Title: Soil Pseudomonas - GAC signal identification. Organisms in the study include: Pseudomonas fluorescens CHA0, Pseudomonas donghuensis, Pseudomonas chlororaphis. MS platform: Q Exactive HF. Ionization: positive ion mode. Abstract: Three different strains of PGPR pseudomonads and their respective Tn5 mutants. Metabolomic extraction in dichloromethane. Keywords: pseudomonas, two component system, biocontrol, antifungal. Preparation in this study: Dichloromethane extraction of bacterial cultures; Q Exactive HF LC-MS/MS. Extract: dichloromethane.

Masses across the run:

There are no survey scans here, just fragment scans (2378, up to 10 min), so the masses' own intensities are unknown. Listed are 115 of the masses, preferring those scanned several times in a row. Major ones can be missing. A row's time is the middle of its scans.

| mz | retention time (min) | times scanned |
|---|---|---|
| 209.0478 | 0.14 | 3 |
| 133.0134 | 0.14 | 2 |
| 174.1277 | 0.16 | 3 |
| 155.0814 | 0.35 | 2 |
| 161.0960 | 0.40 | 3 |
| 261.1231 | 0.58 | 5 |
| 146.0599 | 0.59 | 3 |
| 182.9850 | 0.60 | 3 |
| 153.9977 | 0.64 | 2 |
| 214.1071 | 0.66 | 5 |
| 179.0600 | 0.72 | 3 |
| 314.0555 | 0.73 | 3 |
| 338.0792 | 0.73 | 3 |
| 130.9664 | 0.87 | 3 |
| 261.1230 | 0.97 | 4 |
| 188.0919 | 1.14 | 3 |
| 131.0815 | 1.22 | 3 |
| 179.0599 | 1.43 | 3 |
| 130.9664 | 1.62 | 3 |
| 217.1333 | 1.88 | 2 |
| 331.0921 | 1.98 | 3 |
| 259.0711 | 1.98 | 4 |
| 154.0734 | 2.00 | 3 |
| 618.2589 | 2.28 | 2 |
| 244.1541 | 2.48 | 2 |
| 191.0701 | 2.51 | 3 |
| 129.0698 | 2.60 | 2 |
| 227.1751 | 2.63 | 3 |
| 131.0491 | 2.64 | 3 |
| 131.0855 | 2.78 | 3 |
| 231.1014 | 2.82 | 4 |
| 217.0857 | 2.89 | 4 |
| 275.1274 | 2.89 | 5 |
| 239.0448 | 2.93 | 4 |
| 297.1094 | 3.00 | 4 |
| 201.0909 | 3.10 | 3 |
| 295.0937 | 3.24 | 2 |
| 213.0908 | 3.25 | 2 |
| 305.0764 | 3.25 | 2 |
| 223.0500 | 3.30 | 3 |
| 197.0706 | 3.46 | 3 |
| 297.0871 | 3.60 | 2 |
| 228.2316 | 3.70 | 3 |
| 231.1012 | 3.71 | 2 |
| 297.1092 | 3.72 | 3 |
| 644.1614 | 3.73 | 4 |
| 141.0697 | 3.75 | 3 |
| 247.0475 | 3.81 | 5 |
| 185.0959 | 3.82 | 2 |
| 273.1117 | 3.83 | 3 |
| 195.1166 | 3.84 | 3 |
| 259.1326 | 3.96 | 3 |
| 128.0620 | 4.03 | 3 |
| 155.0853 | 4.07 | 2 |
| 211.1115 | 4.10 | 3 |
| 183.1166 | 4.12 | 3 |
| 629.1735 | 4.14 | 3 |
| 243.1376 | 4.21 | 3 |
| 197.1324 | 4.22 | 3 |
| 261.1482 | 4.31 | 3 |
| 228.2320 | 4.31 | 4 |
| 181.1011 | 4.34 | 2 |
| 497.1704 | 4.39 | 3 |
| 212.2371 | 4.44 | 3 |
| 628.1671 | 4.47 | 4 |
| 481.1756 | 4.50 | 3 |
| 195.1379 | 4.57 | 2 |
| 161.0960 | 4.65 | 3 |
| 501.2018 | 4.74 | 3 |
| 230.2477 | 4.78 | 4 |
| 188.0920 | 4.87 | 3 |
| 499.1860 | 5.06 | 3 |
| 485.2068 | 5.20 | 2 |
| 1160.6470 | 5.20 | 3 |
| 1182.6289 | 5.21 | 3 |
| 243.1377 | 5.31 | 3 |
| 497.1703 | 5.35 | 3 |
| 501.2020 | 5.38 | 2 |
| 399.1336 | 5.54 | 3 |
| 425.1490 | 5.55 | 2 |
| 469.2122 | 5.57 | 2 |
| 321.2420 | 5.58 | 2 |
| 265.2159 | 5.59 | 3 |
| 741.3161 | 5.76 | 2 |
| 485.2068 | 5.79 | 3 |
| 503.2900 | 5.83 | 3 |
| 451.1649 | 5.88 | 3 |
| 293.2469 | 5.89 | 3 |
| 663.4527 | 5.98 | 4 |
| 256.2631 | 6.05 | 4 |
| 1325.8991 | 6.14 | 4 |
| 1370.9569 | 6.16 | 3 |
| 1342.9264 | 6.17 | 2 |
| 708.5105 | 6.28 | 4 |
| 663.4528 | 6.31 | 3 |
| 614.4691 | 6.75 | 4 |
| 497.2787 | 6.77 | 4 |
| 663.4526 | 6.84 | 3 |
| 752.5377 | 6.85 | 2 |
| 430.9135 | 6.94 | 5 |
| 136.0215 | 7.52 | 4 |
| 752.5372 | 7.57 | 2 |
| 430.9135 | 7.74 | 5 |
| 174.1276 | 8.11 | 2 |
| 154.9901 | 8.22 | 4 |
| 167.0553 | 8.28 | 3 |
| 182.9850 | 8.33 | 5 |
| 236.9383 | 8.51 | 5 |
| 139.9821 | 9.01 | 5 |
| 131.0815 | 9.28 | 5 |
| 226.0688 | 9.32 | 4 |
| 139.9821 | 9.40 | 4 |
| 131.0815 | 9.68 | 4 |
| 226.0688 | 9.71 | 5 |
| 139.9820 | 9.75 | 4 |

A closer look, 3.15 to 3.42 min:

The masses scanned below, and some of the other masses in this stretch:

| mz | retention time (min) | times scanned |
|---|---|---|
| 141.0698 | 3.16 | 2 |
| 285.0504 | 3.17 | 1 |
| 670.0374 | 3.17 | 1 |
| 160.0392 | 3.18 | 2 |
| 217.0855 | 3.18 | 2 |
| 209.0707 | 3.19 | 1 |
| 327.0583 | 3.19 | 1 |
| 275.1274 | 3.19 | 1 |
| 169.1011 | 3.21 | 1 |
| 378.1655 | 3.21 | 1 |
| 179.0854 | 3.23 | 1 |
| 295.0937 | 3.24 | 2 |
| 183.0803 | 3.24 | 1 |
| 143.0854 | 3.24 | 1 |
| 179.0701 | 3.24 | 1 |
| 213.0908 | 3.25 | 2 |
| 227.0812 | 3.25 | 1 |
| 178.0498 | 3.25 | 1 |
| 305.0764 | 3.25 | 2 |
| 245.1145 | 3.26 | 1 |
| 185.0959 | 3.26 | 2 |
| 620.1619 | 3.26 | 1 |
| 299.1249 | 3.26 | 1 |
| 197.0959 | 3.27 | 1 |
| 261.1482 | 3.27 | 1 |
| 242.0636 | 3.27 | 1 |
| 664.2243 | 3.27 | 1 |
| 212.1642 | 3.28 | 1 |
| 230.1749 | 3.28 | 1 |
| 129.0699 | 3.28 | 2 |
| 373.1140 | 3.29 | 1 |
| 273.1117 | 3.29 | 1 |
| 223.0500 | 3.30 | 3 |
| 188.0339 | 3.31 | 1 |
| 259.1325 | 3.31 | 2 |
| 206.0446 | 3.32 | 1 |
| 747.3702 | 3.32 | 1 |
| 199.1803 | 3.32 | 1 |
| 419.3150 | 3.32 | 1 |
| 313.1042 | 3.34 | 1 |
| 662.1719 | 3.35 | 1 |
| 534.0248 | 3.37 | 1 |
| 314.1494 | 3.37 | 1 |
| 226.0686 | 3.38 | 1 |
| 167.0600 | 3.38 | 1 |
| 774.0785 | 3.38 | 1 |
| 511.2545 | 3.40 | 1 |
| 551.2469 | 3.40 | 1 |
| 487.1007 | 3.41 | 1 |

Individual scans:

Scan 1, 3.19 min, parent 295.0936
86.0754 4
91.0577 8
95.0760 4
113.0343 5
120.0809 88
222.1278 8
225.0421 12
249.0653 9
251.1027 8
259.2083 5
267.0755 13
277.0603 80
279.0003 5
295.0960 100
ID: Fragments with one fitting formula: 120.0809 C8H10N+, 113.0343 C4H5N2O2+. Formula candidates: C14H11N6O2+, score 0.17.

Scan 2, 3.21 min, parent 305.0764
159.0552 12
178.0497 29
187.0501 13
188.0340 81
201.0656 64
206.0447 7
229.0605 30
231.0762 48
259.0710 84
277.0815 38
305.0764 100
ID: Ion formula C14H13N2O6+; adduct and structure open. (p = 1.00).
Peaks:
- 159.0552 C9H7N2O+
- 178.0497 C9H8NO3+
- 187.0501 C10H7N2O2+
- 188.0340 C10H6NO3+
- 201.0656 C11H9N2O2+
- 206.0447 C10H8NO4+ (loss of C4H5NO2)
- 229.0605 C12H9N2O3+ (loss of C2H4O3)
- 231.0762 C12H11N2O3+ (loss of C2H2O3)
- 259.0710 C13H11N2O4+ (loss of CH2O2)
- 277.0815 C13H13N2O5+ (loss of CO)
- 305.0764 precursor

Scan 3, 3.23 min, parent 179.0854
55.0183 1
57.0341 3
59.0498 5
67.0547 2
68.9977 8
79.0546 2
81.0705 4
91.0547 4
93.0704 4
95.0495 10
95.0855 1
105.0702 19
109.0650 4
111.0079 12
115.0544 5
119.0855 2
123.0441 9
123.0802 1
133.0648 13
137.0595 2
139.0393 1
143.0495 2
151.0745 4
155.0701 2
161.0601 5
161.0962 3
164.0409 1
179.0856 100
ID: Ion formula C14H11+; adduct and structure open. This ion alone may not settle the call.

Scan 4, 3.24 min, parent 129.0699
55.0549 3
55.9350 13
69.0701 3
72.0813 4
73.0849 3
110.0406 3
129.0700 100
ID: Ion formula C10H9+; adduct and structure open. Possibly formed in the source.

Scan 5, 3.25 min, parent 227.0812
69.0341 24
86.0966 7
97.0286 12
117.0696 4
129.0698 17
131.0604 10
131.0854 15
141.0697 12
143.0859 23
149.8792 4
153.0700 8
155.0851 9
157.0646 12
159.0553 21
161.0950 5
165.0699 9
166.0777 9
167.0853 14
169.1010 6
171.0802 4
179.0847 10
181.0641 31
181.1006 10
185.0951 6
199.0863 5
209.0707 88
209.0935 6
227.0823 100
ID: Ion C13H11N2O2+, likely [M+H]+ of C13H10N2O2; structure open. (p = 0.82).
Peaks:
- 69.0341 C4H5O+
- 97.0286 C5H5O2+
- 117.0696 C9H9+
- 129.0698 C10H9+ (loss of C3H2N2O2)
- 131.0604 C8H7N2+ (loss of C5H4O2)
- 131.0854 C10H11+ (loss of C3N2O2)
- 141.0697 C11H9+ (loss of C2H2N2O2)
- 143.0859 C11H11+ (loss of C2N2O2)
- 153.0700 C12H9+ (loss of CH2N2O2)
- 155.0851 C12H11+ (loss of CN2O2)
- 157.0646 C11H9O+ (loss of C2H2N2O)
- 159.0553 C9H7N2O+ (loss of C4H4O)
- 171.0802 C12H11O+ (loss of CN2O)
- 199.0863 C12H11N2O+ (loss of CO)
- 209.0707 C13H9N2O+ (loss of H2O)
- 227.0823 precursor

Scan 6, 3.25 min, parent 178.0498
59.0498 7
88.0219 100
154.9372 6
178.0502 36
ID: Ion formula C9H8NO3+; adduct and structure open. This ion alone may not settle the call. Some main peaks are unassigned, so the spectrum may be mixed.

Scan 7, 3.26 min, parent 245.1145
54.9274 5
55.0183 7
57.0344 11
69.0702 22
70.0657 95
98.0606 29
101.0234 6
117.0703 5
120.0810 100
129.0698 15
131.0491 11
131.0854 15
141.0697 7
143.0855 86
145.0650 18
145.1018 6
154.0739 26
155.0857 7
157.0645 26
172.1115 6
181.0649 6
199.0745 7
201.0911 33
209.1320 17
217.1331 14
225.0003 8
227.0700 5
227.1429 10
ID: Fragments with one fitting formula: 145.1018 C11H13+, 131.0854 C10H11+, 120.0810 C8H10N+, 101.0234 C4H5O3+, 98.0606 C5H8NO+, 69.0702 C5H9+, 55.0183 C3H3O+.

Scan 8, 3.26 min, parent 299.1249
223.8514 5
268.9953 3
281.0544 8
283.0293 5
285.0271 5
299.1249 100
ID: Ion formula C16H20NaO4+; adduct and structure open. This ion alone may not settle the call.

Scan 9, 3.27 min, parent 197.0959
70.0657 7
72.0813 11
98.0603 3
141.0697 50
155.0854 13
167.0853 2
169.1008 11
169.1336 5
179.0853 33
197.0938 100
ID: Mass differences fit H2O to 179.0853, CO to 169.1008, C2H2O to 155.0854. Fragments with one fitting formula: 155.0854 C12H11+, 141.0697 C11H9+, 72.0813 C4H10N+.

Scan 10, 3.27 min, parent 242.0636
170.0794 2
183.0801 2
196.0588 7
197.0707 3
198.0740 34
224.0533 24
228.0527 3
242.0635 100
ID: Best ion formula, uncertain: C8H13NNaO6+. (p = 0.78).
Peaks:
- 170.0794 C6H13NNaO3+ (loss of C2O3)
- 196.0588 C7H11NNaO4+ (loss of CH2O2)
- 198.0740 C7H13NNaO4+ (loss of CO2)
- 224.0533 C8H11NNaO5+ (loss of H2O)
- 242.0635 precursor

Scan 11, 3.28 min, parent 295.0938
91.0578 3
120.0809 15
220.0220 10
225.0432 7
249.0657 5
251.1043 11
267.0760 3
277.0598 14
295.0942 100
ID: Mass differences fit CO2 to 251.1043. Fragments with one fitting formula: 120.0809 C8H10N+.

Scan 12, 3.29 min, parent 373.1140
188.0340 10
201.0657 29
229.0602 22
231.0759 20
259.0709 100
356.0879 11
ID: Ion C17H17N4O6+, likely [M+H]+ of C17H16N4O6; structure open. (p = 0.74).
Peaks:
- 188.0340 C10H6NO3+
- 201.0657 C11H9N2O2+
- 229.0602 C12H9N2O3+
- 231.0759 C12H11N2O3+
- 259.0709 C13H11N2O4+
- 356.0879 C17H14N3O6+ (loss of NH3)

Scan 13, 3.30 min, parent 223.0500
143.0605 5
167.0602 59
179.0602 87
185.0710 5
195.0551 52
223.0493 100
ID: Ion C13H7N2O2+, likely [M+H]+ of C13H6N2O2; structure open. (p = 0.77).
Possible structures (probability):
- 5-oxochromeno[4,3-b]pyridine-9-carbonitrile, N#Cc1ccc2oc(=O)c3cccnc3c2c1 as [M+H]+, p=0.12
- 2-Hydroxyphenanzine-1-Carboxylic acid, O=C(O)c1c(O)ccc2nc3ccccc3nc12 as [M+H-H2O]+, p=0.03
- O=c1oc2c(c3c1=c1ccccc1=N3)C=CN=2 as [M+H]+ (in silico), p=0.03
- something else, p=0.82
Peaks:
- 167.0602 C11H7N2+ (loss of C2O2)
- 179.0602 C12H7N2+ (loss of CO2)
- 195.0551 C12H7N2O+ (loss of CO)
- 223.0493 precursor

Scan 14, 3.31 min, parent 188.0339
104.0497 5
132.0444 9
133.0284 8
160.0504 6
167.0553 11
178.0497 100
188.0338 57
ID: Ion formula C10H6NO3+; adduct and structure open. This ion alone may not settle the call. Some main peaks are unassigned, so the spectrum may be mixed.

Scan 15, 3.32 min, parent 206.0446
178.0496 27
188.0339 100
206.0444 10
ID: Ion C10H8NO4+, likely [M+H]+ of C10H7NO4; structure open. (p = 0.84).
Peaks:
- 178.0496 C9H8NO3+ (loss of CO)
- 188.0339 C10H6NO3+ (loss of H2O)
- 206.0444 precursor

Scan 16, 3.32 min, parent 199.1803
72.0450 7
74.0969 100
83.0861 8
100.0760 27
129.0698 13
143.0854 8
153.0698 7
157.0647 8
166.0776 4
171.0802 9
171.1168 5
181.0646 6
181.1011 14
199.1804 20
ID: Best ion formula, uncertain: C11H23N2O+. This spectrum alone may not be enough to confirm it. (p = 0.82).
Possible structures for C11H22N2O [M+H]+ (probability):
- 3-cyclohexyl-1,1-diethylurea, CCN(CC)C(=O)NC1CCCCC1, p=0.17
- something else, p=0.83
Peaks:
- 72.0450 C3H6NO+
- 74.0969 C4H12N+
- 83.0861 C6H11+
- 100.0760 C5H10NO+ (loss of C6H13N)
- 199.1804 precursor

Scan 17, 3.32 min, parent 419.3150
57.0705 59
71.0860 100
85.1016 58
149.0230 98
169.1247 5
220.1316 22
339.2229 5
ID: Ion C26H43O4+, likely [M+H]+ of C26H42O4; structure open. (p = 0.97). Class: Benzene and substituted derivatives.
Peaks:
- 57.0705 C4H9+
- 71.0860 C5H11+
- 85.1016 C6H13+
- 149.0230 C8H5O3+

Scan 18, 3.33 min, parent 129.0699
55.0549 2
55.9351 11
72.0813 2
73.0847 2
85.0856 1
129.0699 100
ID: Ion formula C10H9+; adduct and structure open. Possibly formed in the source.

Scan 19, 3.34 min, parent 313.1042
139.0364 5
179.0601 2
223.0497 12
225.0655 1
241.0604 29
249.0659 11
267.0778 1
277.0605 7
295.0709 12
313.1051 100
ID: Not annotated.

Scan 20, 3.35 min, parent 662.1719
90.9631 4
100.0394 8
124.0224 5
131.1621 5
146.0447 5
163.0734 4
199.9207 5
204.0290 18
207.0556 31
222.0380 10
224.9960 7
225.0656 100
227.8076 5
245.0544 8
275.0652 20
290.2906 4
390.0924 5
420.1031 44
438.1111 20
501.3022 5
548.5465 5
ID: Fragments with one fitting formula: 146.0447 C5H8NO4+, 100.0394 C4H6NO2+.

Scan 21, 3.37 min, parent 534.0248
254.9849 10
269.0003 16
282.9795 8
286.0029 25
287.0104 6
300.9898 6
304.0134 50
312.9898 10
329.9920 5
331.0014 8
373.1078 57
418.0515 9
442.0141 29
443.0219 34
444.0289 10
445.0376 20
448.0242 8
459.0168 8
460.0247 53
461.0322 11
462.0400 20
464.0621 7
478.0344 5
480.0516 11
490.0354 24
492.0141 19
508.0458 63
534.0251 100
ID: Mass differences fit CO2 to 490.0354, C2H2O3 to 460.0247.

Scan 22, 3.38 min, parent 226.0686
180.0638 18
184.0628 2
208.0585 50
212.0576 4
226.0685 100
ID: Ion formula C13H9N2O2+; adduct and structure open. What was isolated is the M+1 isotope of that ion.

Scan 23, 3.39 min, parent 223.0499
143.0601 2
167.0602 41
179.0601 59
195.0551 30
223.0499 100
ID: Ion C13H7N2O2+, likely [M+H]+ of C13H6N2O2; structure open. (p = 0.77).
Possible structures (probability):
- 5-oxochromeno[4,3-b]pyridine-9-carbonitrile, N#Cc1ccc2oc(=O)c3cccnc3c2c1 as [M+H]+, p=0.12
- 2-Hydroxyphenanzine-1-Carboxylic acid, O=C(O)c1c(O)ccc2nc3ccccc3nc12 as [M+H-H2O]+, p=0.03
- O=c1oc2c(c3c1=c1ccccc1=N3)C=CN=2 as [M+H]+ (in silico), p=0.03
- something else, p=0.82
Peaks:
- 167.0602 C11H7N2+ (loss of C2O2)
- 179.0601 C12H7N2+ (loss of CO2)
- 195.0551 C12H7N2O+ (loss of CO)
- 223.0499 precursor

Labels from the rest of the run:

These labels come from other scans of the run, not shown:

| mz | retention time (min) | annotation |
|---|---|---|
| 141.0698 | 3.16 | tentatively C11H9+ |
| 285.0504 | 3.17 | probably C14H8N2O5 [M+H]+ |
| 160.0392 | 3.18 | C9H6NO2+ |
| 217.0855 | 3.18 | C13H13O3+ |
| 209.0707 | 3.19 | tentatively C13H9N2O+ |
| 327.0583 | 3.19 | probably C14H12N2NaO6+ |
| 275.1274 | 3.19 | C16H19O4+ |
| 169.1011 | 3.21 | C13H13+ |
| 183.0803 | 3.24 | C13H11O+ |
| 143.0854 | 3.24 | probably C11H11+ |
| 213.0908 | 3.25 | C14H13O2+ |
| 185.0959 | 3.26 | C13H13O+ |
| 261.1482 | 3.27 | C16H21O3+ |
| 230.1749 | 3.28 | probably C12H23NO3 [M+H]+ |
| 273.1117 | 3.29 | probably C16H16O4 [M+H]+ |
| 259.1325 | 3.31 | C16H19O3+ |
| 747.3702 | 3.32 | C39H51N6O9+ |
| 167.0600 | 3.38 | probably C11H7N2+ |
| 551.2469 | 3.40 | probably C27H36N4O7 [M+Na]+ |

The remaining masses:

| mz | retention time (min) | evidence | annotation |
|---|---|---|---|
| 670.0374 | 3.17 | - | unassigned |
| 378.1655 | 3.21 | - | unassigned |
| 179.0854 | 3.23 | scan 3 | probably C14H11+ |
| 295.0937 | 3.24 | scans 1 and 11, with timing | probably [M+Na]+ of the molecule that gives 273.1117 (C16H16O4) |
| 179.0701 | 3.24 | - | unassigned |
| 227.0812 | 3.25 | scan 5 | probably C13H10N2O2 [M+H]+ |
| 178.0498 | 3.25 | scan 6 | probably C9H8NO3+ (the spectrum may be mixed) |
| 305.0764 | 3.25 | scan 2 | C14H13N2O6+ |
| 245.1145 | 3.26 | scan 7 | unassigned |
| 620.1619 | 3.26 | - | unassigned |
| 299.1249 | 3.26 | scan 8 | probably C16H20NaO4+ |
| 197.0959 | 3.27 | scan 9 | unassigned |
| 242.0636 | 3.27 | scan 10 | tentatively C8H13NNaO6+ |
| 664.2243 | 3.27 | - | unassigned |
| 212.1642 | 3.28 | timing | probably [M+H-H2O]+ of the molecule that gives 230.1749 (C12H23NO3) |
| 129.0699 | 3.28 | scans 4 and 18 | probably C10H9+ |
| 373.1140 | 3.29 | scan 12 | probably C17H16N4O6 [M+H]+ |
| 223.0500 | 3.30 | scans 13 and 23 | probably C13H6N2O2 [M+H]+ |
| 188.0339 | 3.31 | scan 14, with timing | probably [M+H-H2O]+ of the molecule that gives 206.0446 (C10H7NO4) |
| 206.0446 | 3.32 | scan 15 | probably C10H7NO4 [M+H]+ |
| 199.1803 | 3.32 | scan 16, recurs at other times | tentatively C11H23N2O+ (perhaps background, or a peak's tail) |
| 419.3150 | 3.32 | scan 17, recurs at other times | probably C26H42O4 [M+H]+ (perhaps background, or a peak's tail) |
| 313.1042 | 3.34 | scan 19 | unassigned |
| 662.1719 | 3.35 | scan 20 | unassigned |
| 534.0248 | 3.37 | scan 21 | unassigned |
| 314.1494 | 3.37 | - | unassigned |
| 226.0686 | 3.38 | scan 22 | perhaps an isotope peak of C13H9N2O2+ |
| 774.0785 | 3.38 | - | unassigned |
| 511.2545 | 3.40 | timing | probably [M+H-H2O]+ of the molecule that gives 551.2469 (C27H36N4O7) |
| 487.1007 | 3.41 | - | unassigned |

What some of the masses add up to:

- At 3.28 min, 2 masses probably come from one molecule, C12H23NO3: 230.1749 [M+H]+ and 212.1642 [M+H-H2O]+.
- At 3.29 min, 2 masses probably come from one molecule, C16H16O4: 273.1117 [M+H]+ and 295.0937 [M+Na]+.
- At 3.32 min, 2 masses probably come from one molecule, C10H7NO4: 206.0446 [M+H]+ and 188.0339 [M+H-H2O]+.
- At 3.40 min, 2 masses probably come from one molecule, C27H36N4O7: 551.2469 [M+Na]+ and 511.2545 [M+H-H2O]+.